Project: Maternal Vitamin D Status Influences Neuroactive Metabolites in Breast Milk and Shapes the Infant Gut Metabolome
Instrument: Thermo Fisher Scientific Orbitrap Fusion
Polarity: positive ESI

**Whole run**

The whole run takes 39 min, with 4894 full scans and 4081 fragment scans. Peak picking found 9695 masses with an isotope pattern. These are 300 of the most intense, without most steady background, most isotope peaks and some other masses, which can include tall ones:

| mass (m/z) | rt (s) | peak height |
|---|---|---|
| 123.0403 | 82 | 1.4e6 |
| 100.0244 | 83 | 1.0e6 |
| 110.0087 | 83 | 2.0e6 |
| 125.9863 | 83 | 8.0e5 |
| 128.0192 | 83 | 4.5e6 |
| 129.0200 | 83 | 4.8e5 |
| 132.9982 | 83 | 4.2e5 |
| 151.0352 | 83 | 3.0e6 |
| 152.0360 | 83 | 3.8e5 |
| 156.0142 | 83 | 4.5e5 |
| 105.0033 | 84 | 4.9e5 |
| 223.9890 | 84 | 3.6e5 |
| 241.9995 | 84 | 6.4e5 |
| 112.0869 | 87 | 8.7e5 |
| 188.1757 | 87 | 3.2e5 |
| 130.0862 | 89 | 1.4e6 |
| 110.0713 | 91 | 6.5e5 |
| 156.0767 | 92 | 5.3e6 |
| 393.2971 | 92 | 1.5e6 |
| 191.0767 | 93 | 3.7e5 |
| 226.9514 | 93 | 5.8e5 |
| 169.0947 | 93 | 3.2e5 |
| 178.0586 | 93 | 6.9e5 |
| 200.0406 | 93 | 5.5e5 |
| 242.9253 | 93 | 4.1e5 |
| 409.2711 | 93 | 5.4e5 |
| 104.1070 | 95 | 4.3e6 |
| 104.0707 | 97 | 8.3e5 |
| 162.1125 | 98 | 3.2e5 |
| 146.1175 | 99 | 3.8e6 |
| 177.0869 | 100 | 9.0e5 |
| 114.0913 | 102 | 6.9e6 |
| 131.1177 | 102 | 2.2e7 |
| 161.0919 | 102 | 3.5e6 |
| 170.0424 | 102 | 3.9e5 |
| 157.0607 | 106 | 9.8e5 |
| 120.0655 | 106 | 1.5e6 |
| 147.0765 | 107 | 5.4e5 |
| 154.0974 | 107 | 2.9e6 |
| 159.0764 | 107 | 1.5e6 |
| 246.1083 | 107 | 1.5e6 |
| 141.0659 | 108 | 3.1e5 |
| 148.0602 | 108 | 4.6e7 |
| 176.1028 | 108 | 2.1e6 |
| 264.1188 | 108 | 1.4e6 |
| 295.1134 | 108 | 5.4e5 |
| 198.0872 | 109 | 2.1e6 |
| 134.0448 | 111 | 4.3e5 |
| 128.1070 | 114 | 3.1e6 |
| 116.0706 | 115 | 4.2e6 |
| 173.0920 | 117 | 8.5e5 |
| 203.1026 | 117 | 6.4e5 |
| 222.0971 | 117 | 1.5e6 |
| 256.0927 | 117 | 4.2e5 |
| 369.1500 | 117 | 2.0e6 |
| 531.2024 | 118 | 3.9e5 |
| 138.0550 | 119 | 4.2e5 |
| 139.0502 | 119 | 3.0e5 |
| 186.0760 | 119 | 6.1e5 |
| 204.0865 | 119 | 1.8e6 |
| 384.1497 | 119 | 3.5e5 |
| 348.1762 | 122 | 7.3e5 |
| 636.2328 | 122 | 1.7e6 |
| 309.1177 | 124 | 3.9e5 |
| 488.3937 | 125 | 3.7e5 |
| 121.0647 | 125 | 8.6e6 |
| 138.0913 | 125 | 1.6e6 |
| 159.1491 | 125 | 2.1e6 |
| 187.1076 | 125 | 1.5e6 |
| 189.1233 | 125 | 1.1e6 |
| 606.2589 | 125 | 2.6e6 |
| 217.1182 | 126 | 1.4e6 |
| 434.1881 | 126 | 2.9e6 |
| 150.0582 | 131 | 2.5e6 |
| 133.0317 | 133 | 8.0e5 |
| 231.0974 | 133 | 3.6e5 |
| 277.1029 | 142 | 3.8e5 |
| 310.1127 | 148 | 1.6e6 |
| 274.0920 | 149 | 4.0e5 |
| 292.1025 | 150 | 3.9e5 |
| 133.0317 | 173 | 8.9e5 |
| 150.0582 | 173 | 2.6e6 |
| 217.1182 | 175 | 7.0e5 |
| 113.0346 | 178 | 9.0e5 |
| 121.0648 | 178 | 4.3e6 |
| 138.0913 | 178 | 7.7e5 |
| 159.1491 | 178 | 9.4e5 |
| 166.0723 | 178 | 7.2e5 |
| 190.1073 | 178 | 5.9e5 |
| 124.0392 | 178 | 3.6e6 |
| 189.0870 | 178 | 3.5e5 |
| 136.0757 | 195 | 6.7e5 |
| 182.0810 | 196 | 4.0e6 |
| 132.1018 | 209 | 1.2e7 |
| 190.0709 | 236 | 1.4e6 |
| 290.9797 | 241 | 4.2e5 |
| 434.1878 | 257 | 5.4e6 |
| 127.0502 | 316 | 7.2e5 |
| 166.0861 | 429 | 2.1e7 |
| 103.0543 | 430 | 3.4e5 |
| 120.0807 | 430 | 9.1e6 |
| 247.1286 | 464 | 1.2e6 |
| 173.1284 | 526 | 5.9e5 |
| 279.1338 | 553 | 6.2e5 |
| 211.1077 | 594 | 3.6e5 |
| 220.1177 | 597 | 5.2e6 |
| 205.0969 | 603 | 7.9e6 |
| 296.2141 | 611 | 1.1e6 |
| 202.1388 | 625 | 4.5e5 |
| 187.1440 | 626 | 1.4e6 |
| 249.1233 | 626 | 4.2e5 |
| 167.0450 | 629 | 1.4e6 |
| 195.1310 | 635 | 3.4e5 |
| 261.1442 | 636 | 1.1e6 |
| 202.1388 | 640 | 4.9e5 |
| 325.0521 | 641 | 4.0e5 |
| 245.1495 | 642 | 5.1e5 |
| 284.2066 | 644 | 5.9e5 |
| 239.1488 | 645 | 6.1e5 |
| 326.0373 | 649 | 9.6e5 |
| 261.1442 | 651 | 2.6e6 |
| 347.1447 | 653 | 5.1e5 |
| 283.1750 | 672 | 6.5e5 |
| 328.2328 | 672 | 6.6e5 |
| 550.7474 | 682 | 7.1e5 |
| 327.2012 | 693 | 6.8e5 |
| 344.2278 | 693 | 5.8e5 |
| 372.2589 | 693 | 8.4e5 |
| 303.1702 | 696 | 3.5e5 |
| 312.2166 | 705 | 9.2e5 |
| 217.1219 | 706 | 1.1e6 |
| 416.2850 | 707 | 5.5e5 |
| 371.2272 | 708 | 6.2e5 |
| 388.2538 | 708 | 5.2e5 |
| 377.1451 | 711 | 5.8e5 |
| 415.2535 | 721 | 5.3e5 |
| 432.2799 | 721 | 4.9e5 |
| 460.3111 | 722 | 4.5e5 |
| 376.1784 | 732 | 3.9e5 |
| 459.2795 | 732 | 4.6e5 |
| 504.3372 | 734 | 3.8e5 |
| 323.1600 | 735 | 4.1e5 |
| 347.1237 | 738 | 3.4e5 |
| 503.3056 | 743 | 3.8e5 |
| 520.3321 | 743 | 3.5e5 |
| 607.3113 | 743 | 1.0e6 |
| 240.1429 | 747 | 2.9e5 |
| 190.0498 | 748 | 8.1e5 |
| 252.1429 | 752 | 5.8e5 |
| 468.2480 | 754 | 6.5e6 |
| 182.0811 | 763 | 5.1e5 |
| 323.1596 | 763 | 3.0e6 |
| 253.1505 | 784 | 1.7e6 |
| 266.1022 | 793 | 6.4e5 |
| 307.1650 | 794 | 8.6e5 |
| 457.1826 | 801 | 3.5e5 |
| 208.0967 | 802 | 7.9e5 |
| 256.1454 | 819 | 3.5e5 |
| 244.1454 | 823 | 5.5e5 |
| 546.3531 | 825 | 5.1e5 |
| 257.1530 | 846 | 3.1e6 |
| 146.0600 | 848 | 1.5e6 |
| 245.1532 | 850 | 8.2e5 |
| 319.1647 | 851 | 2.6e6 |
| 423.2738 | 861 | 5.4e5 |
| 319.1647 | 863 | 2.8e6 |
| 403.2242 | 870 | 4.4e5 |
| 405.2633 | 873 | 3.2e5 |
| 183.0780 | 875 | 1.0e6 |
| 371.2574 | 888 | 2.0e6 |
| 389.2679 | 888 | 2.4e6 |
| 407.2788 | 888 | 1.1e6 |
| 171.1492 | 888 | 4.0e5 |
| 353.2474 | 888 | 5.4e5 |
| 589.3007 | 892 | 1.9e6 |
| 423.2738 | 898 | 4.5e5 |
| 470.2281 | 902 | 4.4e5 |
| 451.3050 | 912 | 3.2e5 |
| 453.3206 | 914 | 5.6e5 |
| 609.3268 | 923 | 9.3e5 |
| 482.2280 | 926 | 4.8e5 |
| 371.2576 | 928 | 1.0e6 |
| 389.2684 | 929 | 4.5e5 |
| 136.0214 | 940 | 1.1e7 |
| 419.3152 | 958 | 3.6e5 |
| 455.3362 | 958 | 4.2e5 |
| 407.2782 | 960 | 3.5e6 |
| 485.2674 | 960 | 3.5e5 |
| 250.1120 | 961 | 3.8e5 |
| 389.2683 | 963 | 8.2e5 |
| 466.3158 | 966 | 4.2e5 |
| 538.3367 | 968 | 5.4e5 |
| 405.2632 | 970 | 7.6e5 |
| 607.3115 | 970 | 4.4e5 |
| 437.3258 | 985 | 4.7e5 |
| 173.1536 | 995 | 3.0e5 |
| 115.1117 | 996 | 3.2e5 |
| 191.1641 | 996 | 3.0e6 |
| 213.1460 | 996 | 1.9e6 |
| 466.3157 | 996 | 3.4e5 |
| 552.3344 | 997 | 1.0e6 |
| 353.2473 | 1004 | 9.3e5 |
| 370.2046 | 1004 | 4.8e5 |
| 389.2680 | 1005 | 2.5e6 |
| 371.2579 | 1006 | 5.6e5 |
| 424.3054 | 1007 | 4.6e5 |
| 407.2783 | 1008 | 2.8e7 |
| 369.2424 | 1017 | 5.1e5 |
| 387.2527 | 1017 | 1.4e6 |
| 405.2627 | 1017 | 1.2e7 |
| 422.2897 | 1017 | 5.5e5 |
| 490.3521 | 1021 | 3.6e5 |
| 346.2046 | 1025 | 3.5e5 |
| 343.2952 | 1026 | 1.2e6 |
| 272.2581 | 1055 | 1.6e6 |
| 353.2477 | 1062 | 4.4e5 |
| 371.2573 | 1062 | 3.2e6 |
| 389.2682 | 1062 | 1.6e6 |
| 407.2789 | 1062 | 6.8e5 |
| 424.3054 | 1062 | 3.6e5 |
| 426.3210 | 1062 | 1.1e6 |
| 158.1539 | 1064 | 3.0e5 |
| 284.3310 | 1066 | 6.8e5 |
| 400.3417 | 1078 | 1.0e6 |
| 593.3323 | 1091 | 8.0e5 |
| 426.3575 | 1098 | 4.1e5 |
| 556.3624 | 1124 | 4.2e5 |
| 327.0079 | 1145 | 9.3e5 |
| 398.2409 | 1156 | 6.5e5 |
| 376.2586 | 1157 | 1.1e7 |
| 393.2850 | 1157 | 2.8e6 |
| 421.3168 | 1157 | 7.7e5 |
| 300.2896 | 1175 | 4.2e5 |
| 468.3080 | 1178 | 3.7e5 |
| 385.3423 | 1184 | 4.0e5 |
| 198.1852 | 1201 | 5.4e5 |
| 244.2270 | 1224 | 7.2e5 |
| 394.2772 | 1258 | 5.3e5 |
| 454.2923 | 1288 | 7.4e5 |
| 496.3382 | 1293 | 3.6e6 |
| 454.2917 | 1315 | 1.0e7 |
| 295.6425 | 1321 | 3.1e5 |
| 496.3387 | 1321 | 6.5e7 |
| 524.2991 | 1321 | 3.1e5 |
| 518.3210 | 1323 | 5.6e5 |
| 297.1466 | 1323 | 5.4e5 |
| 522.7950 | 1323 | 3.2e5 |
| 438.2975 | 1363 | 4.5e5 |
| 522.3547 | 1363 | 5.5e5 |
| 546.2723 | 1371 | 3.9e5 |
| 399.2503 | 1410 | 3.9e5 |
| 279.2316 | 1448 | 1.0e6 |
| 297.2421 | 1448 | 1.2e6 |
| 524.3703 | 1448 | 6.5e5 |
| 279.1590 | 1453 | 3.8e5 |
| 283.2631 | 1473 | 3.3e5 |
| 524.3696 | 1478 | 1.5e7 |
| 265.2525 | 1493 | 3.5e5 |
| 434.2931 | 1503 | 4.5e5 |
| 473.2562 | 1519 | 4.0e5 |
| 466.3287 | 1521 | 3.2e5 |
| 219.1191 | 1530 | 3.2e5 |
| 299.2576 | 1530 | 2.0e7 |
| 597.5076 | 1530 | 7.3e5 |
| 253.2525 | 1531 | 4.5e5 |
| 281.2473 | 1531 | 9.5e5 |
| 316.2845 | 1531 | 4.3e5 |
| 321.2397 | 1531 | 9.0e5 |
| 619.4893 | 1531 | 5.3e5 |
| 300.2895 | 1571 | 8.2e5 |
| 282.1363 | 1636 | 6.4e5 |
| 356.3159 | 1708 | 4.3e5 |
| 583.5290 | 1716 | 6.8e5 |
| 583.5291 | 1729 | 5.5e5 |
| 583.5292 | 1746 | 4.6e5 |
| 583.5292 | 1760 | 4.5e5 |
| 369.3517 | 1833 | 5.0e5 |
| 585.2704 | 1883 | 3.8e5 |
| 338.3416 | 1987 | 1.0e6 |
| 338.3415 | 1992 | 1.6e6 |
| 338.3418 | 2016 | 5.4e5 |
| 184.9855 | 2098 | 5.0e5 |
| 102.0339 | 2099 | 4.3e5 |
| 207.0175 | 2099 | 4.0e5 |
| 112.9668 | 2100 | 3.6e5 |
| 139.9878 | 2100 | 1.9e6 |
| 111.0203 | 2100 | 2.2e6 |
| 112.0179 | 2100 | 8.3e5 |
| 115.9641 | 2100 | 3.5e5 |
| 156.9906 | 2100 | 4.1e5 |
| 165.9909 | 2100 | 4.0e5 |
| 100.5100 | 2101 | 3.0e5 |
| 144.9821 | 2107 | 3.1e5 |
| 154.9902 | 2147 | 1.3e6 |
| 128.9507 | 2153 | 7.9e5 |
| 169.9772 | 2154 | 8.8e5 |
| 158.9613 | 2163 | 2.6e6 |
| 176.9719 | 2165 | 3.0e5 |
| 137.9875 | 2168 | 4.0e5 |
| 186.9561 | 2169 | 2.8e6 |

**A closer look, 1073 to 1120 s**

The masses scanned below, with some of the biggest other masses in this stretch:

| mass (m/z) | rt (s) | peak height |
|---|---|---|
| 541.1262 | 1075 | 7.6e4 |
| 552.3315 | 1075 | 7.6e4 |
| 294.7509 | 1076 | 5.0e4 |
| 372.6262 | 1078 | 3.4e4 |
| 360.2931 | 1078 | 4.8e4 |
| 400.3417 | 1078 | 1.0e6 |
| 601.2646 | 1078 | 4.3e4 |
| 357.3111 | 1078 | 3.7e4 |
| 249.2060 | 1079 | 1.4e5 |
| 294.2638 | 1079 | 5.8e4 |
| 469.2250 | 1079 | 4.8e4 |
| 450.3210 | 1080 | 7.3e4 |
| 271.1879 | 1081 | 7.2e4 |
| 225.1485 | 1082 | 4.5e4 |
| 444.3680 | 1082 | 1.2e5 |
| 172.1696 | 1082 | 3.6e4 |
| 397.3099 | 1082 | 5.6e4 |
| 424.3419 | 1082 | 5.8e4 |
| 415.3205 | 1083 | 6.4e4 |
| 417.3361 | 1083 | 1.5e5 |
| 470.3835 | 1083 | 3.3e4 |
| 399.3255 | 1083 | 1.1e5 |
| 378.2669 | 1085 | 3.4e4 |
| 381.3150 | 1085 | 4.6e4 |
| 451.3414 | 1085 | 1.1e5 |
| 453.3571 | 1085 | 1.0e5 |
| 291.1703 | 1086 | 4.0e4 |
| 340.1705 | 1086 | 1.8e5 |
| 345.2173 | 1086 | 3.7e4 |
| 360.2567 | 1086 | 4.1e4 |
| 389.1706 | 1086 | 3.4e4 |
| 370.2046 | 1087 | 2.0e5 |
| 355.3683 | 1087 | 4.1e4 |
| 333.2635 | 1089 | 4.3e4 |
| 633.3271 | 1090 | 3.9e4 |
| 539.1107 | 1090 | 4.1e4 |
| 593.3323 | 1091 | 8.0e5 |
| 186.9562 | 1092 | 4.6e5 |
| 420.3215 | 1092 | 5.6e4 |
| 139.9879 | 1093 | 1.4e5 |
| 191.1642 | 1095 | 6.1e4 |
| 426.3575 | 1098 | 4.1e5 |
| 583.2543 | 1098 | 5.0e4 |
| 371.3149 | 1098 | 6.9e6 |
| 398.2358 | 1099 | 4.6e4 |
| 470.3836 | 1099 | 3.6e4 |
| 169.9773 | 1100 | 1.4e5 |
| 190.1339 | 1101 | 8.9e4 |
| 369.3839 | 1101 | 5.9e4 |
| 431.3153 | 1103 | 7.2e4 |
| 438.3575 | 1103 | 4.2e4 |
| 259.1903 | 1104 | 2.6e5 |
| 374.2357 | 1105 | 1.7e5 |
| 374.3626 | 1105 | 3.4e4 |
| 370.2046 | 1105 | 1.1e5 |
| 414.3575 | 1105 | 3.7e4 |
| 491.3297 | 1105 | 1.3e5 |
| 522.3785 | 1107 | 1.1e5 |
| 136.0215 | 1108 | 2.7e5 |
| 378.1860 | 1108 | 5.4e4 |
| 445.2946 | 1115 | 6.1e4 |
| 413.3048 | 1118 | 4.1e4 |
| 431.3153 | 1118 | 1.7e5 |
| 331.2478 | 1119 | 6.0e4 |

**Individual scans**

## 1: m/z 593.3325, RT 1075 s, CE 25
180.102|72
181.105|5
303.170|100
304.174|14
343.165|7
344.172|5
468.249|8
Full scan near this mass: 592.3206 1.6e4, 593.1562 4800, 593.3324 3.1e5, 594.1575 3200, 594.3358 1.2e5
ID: Likely formula C33H44N4O6 ([M+H]+, ion C33H45N4O6+). (p = 0.98). Likely class: Tetrapyrroles and derivatives.
Peaks:
m/z 180.102 C10H14NO2+
m/z 303.170 C17H23N2O3+
m/z 343.165 C19H23N2O4+
m/z 468.249 C26H34N3O5+ loss of C7H11NO
Possible structures for C33H44N4O6 [M+H]+ (probability):
Urobilinogen, CCC1=C(C)C(Cc2[nH]c(Cc3[nH]c(CC4NC(=O)C(C)=C4CC)c(C)c3CCC(=O)O)c(CCC(=O)O)c2C)NC1=O: 47%
CCC1=C(C)C(Cc2[nH]c(Cc3[nH]c(CC4NC(=O)C(CC)=C4C)c(C)c3CCC(=O)O)c(CCC(=O)O)c2C)NC1=O: 14%
other: 39%

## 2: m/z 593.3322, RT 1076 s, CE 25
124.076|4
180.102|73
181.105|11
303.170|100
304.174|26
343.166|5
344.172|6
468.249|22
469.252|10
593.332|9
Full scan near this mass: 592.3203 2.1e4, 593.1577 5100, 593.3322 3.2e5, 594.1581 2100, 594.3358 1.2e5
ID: Likely formula C33H44N4O6 ([M+H]+, ion C33H45N4O6+). (p = 0.98). Likely class: Tetrapyrroles and derivatives.
Peaks:
m/z 124.076 C7H10NO+
m/z 180.102 C10H14NO2+
m/z 303.170 C17H23N2O3+
m/z 343.166 C19H23N2O4+
m/z 468.249 C26H34N3O5+ loss of C7H11NO
m/z 593.332 C33H45N4O6+ (precursor)
Possible structures for C33H44N4O6 [M+H]+ (probability):
Urobilinogen, CCC1=C(C)C(Cc2[nH]c(Cc3[nH]c(CC4NC(=O)C(C)=C4CC)c(C)c3CCC(=O)O)c(CCC(=O)O)c2C)NC1=O: 47%
CCC1=C(C)C(Cc2[nH]c(Cc3[nH]c(CC4NC(=O)C(CC)=C4C)c(C)c3CCC(=O)O)c(CCC(=O)O)c2C)NC1=O: 14%
other: 39%

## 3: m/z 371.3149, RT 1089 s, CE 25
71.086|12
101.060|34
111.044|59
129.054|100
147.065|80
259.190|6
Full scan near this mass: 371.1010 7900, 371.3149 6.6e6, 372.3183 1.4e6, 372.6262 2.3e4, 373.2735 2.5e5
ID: Neutral formula C22H42O4 ([M+H]+); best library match Di(2-ethylhexyl) adipate, SMILES CCCCC(CC)COC(=O)CCCCC(=O)OCC(CC)CCCC. Isomers are not excluded.
Peaks:
m/z 71.086 C5H11+
m/z 101.060 C5H9O2+
m/z 111.044 C6H7O2+
m/z 129.054 C6H9O3+
m/z 147.065 C6H11O4+
m/z 259.190 C14H27O4+ (*OC(=O)CCCCC(=O)OCC(CC)CCCC)

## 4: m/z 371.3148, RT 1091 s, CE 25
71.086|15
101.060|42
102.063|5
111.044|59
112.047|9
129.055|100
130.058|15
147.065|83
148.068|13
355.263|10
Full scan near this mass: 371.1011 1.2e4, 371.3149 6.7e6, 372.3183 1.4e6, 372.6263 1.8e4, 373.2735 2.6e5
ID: Formula C22H42O4, ion [M+H]+. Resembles Di(2-ethylhexyl) adipate (CCCCC(CC)COC(=O)CCCCC(=O)OCC(CC)CCCC) but not peak for peak; possibly an isomer.
Peaks:
m/z 71.086 C5H11+
m/z 101.060 C5H9O2+
m/z 111.044 C6H7O2+
m/z 129.055 C6H9O3+
m/z 147.065 C6H11O4+

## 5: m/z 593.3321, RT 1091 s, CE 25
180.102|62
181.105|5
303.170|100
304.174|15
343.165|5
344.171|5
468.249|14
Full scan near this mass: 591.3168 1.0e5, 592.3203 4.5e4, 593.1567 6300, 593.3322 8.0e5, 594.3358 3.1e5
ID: Likely formula C33H44N4O6 ([M+H]+, ion C33H45N4O6+). (p = 0.99).
Peaks:
m/z 180.102 C10H14NO2+
m/z 303.170 C17H23N2O3+
m/z 343.165 C19H23N2O4+
m/z 468.249 C26H34N3O5+ loss of C7H11NO
Possible structures for C33H44N4O6 [M+H]+ (probability):
Urobilinogen, CCC1=C(C)C(Cc2[nH]c(Cc3[nH]c(CC4NC(=O)C(C)=C4CC)c(C)c3CCC(=O)O)c(CCC(=O)O)c2C)NC1=O: 47%
CCC1=C(C)C(Cc2[nH]c(Cc3[nH]c(CC4NC(=O)C(CC)=C4C)c(C)c3CCC(=O)O)c(CCC(=O)O)c2C)NC1=O: 14%
other: 39%

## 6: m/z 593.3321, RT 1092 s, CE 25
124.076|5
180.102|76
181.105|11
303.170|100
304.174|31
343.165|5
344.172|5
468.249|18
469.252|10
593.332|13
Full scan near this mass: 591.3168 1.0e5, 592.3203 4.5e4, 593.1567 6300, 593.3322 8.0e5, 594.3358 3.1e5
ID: Likely formula C33H44N4O6 ([M+H]+, ion C33H45N4O6+). (p = 0.99). Likely class: Tetrapyrroles and derivatives.
Peaks:
m/z 124.076 C7H10NO+
m/z 180.102 C10H14NO2+
m/z 303.170 C17H23N2O3+
m/z 343.165 C19H23N2O4+
m/z 468.249 C26H34N3O5+ loss of C7H11NO
m/z 593.332 C33H45N4O6+ (precursor)
Possible structures for C33H44N4O6 [M+H]+ (probability):
Urobilinogen, CCC1=C(C)C(Cc2[nH]c(Cc3[nH]c(CC4NC(=O)C(C)=C4CC)c(C)c3CCC(=O)O)c(CCC(=O)O)c2C)NC1=O: 47%
CCC1=C(C)C(Cc2[nH]c(Cc3[nH]c(CC4NC(=O)C(CC)=C4C)c(C)c3CCC(=O)O)c(CCC(=O)O)c2C)NC1=O: 14%
other: 39%

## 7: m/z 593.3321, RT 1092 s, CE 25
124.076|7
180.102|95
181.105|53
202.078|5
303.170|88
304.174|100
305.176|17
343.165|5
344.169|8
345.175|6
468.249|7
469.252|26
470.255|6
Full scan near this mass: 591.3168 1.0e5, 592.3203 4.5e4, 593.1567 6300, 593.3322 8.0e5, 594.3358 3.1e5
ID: Likely formula C33H44N4O6 ([M+H]+, ion C33H45N4O6+). (p = 0.95).
Peaks:
m/z 124.076 C7H10NO+
m/z 180.102 C10H14NO2+
m/z 303.170 C17H23N2O3+
m/z 343.165 C19H23N2O4+
m/z 468.249 C26H34N3O5+ loss of C7H11NO
Possible structures for C33H44N4O6 [M+H]+ (probability):
Urobilinogen, CCC1=C(C)C(Cc2[nH]c(Cc3[nH]c(CC4NC(=O)C(C)=C4CC)c(C)c3CCC(=O)O)c(CCC(=O)O)c2C)NC1=O: 47%
CCC1=C(C)C(Cc2[nH]c(Cc3[nH]c(CC4NC(=O)C(CC)=C4C)c(C)c3CCC(=O)O)c(CCC(=O)O)c2C)NC1=O: 14%
other: 39%

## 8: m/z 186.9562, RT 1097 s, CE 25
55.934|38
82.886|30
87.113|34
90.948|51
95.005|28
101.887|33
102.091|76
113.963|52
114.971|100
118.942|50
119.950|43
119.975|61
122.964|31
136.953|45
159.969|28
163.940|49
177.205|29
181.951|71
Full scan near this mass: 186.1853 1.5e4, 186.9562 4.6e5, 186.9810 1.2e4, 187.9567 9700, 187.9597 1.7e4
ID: Likely inorganic or metal-containing ion. (p = 0.65)

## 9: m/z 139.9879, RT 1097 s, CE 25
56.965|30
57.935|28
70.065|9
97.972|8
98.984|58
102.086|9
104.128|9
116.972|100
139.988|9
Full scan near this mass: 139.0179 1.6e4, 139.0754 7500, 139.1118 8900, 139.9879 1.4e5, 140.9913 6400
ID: Likely inorganic or metal-containing ion. (p = 0.80)

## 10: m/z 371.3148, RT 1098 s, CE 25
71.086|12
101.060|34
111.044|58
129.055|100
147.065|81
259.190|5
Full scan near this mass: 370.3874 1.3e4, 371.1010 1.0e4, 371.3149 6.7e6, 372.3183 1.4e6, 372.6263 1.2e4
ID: Level 2: Di(2-ethylhexyl) adipate | C22H42O4 | [M+H]+ | CCCCC(CC)COC(=O)CCCCC(=O)OCC(CC)CCCC A positional isomer or stereoisomer could give the same spectrum.
Peaks:
m/z 71.086 C5H11+
m/z 101.060 C5H9O2+
m/z 111.044 C6H7O2+
m/z 129.055 C6H9O3+
m/z 147.065 C6H11O4+
m/z 259.190 C14H27O4+ (*OC(=O)CCCCC(=O)OCC(CC)CCCC)

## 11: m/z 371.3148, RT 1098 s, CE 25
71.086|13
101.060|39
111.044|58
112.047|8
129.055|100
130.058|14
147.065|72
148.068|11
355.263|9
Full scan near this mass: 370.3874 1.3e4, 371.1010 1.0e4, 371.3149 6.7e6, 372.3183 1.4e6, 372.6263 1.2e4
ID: [M+H]+ of C22H42O4. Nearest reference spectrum Di(2-ethylhexyl) adipate, CCCCC(CC)COC(=O)CCCCC(=O)OCC(CC)CCCC; the fit is partial, so an isomer is as likely. Belongs to Lipids and lipid-like molecules > Fatty Acyls.
Peaks:
m/z 71.086 C5H11+
m/z 101.060 C5H9O2+
m/z 111.044 C6H7O2+
m/z 129.055 C6H9O3+
m/z 147.065 C6H11O4+

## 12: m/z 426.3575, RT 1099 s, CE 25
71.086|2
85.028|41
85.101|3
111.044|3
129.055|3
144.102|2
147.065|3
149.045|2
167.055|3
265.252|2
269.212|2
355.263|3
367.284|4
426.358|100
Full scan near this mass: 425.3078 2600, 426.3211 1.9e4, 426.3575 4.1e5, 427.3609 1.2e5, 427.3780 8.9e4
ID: Lipid: CAR 18:1 (C25H47NO4, [M+H]+). Double-bond position and branching are not determined.
Peaks:
m/z 71.086 C5H11+
m/z 85.028 C4H5O2+
m/z 85.101 C6H13+
m/z 111.044 C6H7O2+
m/z 129.055 C6H9O3+
m/z 144.102 C7H14NO2+
m/z 147.065 C6H11O4+
m/z 265.252 C18H33O+ loss of C7H15NO3
m/z 269.212 C16H29O3+ loss of C9H19NO
m/z 367.284 C22H39O4+ loss of C3H9N
m/z 426.358 C25H48NO4+ (precursor)

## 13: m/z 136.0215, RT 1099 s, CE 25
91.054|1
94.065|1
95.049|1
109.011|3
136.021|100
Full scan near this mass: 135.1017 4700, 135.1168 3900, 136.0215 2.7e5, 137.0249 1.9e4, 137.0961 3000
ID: Ion formula C7H6NS+; adduct and structure open. (p = 0.97). Likely class: Benzothiazoles.
Peaks:
m/z 109.011 C6H5S+ loss of HCN
m/z 136.021 C7H6NS+ (precursor)

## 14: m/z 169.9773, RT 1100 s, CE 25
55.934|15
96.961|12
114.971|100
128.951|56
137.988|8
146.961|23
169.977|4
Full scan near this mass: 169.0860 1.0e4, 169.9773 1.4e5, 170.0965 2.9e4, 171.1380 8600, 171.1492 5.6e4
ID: Likely inorganic or metal-containing ion. (p = 0.80)

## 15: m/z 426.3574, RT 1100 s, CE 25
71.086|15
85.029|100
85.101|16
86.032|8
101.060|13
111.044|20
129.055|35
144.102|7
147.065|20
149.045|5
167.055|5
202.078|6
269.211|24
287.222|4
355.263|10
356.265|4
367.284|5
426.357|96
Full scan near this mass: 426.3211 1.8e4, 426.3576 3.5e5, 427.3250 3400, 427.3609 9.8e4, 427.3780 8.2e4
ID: acylcarnitine; CAR 18:1; C25H47NO4; [M+H]+. Double-bond position and branching are not determined.
Peaks:
m/z 71.086 C5H11+
m/z 85.029 C4H5O2+
m/z 85.101 C6H13+
m/z 101.060 C5H9O2+
m/z 111.044 C6H7O2+
m/z 129.055 C6H9O3+
m/z 144.102 C7H14NO2+
m/z 147.065 C6H11O4+
m/z 269.211 C16H29O3+ loss of C9H19NO
m/z 287.222 C16H31O4+ loss of C9H17N
m/z 367.284 C22H39O4+ loss of C3H9N
m/z 426.357 C25H48NO4+ (precursor)

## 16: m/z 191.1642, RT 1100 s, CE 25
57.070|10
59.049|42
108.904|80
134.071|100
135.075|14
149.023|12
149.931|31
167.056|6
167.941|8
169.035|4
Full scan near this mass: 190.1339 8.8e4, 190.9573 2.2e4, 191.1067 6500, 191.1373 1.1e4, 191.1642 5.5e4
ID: Best ion formula, uncertain: C10H23O3+. The call may need more than this one scan. Much of the strong signal is not assigned to this ion.

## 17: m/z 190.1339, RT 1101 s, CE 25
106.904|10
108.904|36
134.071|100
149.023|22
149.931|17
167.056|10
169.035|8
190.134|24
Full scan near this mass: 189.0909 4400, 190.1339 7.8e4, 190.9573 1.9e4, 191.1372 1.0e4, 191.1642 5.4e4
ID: Mass differences fit C4H8 to 134.071. Low-mass fragments fit 134.071 C7H8N3+. Formula: undetermined. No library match.

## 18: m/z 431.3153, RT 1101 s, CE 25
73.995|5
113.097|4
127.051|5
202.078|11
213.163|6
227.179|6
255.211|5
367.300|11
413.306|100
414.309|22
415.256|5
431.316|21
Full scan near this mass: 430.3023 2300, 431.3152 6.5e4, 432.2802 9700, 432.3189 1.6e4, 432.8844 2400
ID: Ion formula C27H43O4+; adduct and structure open. (p = 0.98). Likely class: Steroids and steroid derivatives.
Peaks:
m/z 113.097 C7H13O+
m/z 213.163 C16H21+
m/z 227.179 C17H23+
m/z 255.211 C19H27+ loss of C8H16O4
m/z 367.300 C26H39O+ loss of CH2O2 + H2O
m/z 413.306 C27H41O3+ loss of H2O
m/z 431.316 C27H43O4+ (precursor)

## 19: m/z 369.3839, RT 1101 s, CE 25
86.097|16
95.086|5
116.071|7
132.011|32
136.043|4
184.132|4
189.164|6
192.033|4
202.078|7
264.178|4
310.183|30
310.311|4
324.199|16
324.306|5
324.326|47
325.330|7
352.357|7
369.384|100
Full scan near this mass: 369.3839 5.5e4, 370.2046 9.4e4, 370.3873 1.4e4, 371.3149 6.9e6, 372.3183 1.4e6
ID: Best ion formula, uncertain: C23H49N2O+.

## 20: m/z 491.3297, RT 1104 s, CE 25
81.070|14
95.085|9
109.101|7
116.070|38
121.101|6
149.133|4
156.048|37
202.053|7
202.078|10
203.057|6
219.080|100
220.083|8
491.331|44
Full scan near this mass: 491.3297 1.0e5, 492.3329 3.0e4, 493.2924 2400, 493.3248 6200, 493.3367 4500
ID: Low-mass fragments fit 121.101 C9H13+, 116.070 C5H10NO2+, 109.101 C8H13+, 95.085 C7H11+, 81.070 C6H9+. Candidate ion formulas, none certain: C28H47N2O3S+ 0.49. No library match.

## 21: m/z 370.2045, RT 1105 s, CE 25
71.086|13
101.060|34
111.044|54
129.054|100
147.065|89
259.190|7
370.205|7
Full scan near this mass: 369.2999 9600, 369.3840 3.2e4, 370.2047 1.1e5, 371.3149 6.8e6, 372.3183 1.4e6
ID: Likely magnesium adduct ion: MgC15H33NO6Na+. (p = 0.55)

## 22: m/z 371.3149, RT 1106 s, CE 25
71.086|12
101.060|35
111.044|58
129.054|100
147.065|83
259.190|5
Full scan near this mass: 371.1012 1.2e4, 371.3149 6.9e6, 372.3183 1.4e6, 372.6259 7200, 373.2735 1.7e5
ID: Neutral formula C22H42O4 ([M+H]+); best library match Di(2-ethylhexyl) adipate, SMILES CCCCC(CC)COC(=O)CCCCC(=O)OCC(CC)CCCC. Belongs to Lipids and lipid-like molecules > Fatty Acyls.
Peaks:
m/z 71.086 C5H11+
m/z 101.060 C5H9O2+
m/z 111.044 C6H7O2+
m/z 129.054 C6H9O3+
m/z 147.065 C6H11O4+
m/z 259.190 C14H27O4+ (*OC(=O)CCCCC(=O)OCC(CC)CCCC)

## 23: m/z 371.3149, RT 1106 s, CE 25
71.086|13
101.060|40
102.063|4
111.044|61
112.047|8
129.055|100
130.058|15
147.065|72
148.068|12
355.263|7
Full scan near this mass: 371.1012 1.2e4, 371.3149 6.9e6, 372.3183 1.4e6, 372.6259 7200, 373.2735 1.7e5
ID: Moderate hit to Di(2-ethylhexyl) adipate, CCCCC(CC)COC(=O)CCCCC(=O)OCC(CC)CCCC; C22H42O4 as [M+H]+. The formula is firmer than the structure. Compound class: Lipids and lipid-like molecules / Fatty Acyls.
Peaks:
m/z 71.086 C5H11+
m/z 101.060 C5H9O2+
m/z 111.044 C6H7O2+
m/z 129.055 C6H9O3+
m/z 147.065 C6H11O4+

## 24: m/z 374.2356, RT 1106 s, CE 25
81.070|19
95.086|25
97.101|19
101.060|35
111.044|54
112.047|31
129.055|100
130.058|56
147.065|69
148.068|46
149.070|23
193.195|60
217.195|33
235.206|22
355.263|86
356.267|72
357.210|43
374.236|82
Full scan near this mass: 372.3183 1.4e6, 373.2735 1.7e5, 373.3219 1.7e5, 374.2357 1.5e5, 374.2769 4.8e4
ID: Mass differences fit NH3 to 357.210. Low-mass fragments fit 147.065 C6H11O4+, 129.055 C6H9O3+, 111.044 C6H7O2+, 101.060 C5H9O2+, 97.101 C7H13+, 95.086 C7H11+, 81.070 C6H9+. Formula: undetermined. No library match.

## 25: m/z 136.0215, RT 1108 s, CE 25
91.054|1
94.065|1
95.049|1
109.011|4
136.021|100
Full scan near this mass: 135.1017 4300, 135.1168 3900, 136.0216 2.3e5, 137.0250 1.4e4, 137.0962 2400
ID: Ion formula C7H6NS+; adduct and structure open. (p = 0.97). Likely class: Benzothiazoles.
Peaks:
m/z 109.011 C6H5S+ loss of HCN
m/z 136.021 C7H6NS+ (precursor)

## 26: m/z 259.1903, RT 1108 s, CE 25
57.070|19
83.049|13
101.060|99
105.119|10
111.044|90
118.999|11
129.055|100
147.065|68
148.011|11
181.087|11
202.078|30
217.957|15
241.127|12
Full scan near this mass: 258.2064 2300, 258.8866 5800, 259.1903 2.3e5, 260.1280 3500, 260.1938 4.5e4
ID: Likely Mono(2-ethylhexyl) adipate, CCCCC(CC)COC(=O)CCCCC(=O)O or a close isomer (C14H26O4, [M+H]+). (p = 0.80). Likely class: Fatty Acyls.
Peaks:
m/z 57.070 C4H9+
m/z 83.049 C5H7O+ loss of C9H20O3
m/z 101.060 C5H9O2+ loss of C9H18O2
m/z 111.044 C6H7O2+
m/z 129.055 C6H9O3+ loss of C8H18O
m/z 147.065 C6H11O4+ loss of C8H16
Possible structures for C14H26O4 [M+H]+ (probability):
Mono(2-ethylhexyl) adipate, CCCCC(CC)COC(=O)CCCCC(=O)O: 20%
Diisobutyl adipate, CC(C)COC(=O)CCCCC(=O)OCC(C)C: 4%
other: 76%

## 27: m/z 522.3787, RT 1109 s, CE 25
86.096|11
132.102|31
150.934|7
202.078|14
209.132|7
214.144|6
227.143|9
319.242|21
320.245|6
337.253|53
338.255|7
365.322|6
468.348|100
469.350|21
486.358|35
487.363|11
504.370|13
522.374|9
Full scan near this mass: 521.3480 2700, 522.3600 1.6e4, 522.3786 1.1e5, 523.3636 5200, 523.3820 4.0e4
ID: Likely Leucocholic acid, CC(C)CC(NC(=O)CCC(C)C1CCC2C3C(O)CC4CC(O)CCC4(C)C3CC(O)C12C)C(=O)O or a close isomer (C30H51NO6, [M+H]+). (p = 0.87). Likely class: Steroids and steroid derivatives.
Peaks:
m/z 86.096 C5H12N+
m/z 132.102 C6H14NO2+
m/z 209.132 C16H17+
m/z 214.144 C11H20NO3+
m/z 227.143 C16H19O+
m/z 468.348 C30H46NO3+ loss of 3 H2O
m/z 486.358 C30H48NO4+ loss of 2 H2O
m/z 504.370 C30H50NO5+ loss of H2O
m/z 522.374 C30H52NO6+ (precursor)
Possible structures for C30H51NO6 [M+H]+ (probability):
Leucocholic acid, CC(C)CC(NC(=O)CCC(C)C1CCC2C3C(O)CC4CC(O)CCC4(C)C3CC(O)C12C)C(=O)O: 31%
Ile-CA, CCC(C)C(NC(=O)CCC(C)C1CCC2C3C(O)CC4CC(O)CCC4(C)C3CC(O)C12C)C(=O)O: 9%
CC(CCC(=O)NCCCCCC(=O)O)C1CCC2C3C(O)CC4CC(O)CCC4(C)C3CC(O)C12C: 7%
other: 53%

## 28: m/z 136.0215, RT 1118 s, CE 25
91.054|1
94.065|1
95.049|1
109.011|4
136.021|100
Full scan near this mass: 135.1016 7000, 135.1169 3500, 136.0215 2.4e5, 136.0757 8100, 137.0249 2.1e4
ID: Ion formula C7H6NS+; adduct and structure open. (p = 0.97).
Peaks:
m/z 109.011 C6H5S+ loss of HCN
m/z 136.021 C7H6NS+ (precursor)

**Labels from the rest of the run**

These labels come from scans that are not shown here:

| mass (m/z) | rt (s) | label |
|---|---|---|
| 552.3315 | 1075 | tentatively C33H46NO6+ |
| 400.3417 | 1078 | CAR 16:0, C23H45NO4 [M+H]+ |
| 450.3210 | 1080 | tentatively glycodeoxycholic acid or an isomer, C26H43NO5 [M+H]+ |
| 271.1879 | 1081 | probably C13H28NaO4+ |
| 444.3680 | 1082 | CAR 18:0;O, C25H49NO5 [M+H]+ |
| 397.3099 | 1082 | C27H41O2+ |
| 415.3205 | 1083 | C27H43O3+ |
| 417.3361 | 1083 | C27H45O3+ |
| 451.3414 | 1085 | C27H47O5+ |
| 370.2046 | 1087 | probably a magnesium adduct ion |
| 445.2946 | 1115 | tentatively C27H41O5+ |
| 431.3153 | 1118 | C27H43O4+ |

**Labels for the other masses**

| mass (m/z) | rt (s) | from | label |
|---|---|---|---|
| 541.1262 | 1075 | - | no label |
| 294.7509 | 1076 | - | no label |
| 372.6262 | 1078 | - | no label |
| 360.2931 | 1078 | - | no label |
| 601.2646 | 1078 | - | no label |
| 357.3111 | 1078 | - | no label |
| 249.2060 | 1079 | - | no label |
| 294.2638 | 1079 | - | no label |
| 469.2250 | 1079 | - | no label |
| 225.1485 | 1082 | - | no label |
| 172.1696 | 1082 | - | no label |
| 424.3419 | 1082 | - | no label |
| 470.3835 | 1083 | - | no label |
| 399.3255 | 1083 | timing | probably [M+H-H2O]+ of the molecule that gives 417.3361 (C27H44O3) |
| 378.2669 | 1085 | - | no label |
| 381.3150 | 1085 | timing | probably [M+H-2H2O]+ of the molecule that gives 417.3361 (C27H44O3) |
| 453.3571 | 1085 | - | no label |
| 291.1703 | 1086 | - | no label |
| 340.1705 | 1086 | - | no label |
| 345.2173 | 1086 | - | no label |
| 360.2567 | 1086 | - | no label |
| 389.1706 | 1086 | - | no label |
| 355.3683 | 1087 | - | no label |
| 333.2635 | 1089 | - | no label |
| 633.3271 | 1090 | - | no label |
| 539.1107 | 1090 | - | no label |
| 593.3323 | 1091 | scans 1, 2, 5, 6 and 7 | probably C33H44N4O6 [M+H]+ |
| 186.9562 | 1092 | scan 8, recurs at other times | probably an inorganic or metal-containing ion (perhaps background, or a peak's tail) |
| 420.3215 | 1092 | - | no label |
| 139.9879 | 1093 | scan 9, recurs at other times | probably an inorganic or metal-containing ion (perhaps background, or a peak's tail) |
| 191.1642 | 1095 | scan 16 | tentatively C10H23O3+ (the spectrum may be mixed) |
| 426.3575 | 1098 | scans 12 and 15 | CAR 18:1, C25H47NO4 [M+H]+ |
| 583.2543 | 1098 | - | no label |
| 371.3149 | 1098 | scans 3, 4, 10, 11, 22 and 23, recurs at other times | putatively Di(2-ethylhexyl) adipate, C22H42O4 [M+H]+, usually a lab contaminant (perhaps background, or a peak's tail) |
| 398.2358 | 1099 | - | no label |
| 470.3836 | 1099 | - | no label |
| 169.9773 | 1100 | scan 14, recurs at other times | probably an inorganic or metal-containing ion (perhaps background, or a peak's tail) |
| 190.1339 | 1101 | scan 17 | no label |
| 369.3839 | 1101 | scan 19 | tentatively C23H49N2O+ |
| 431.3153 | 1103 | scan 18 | C27H43O4+ |
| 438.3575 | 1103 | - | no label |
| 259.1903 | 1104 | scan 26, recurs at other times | likely Mono(2-ethylhexyl) adipate or an isomer, C14H26O4 [M+H]+, usually a lab contaminant (perhaps background, or a peak's tail) |
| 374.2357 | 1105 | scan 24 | no label |
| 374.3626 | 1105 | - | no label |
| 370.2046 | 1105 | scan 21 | probably a magnesium adduct ion |
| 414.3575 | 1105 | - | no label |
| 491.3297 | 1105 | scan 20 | no label |
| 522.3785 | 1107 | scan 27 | likely Leucocholic acid or an isomer, C30H51NO6 [M+H]+ |
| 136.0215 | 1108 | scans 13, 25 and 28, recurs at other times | C7H6NS+ (perhaps background, or a peak's tail) |
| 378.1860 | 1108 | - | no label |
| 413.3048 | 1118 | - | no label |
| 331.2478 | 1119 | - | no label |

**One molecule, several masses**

- At 1083 s, 3 masses probably come from one molecule, C27H44O3: 417.3361 [M+H]+, 399.3255 [M+H-H2O]+ and 381.3150 [M+H-2H2O]+.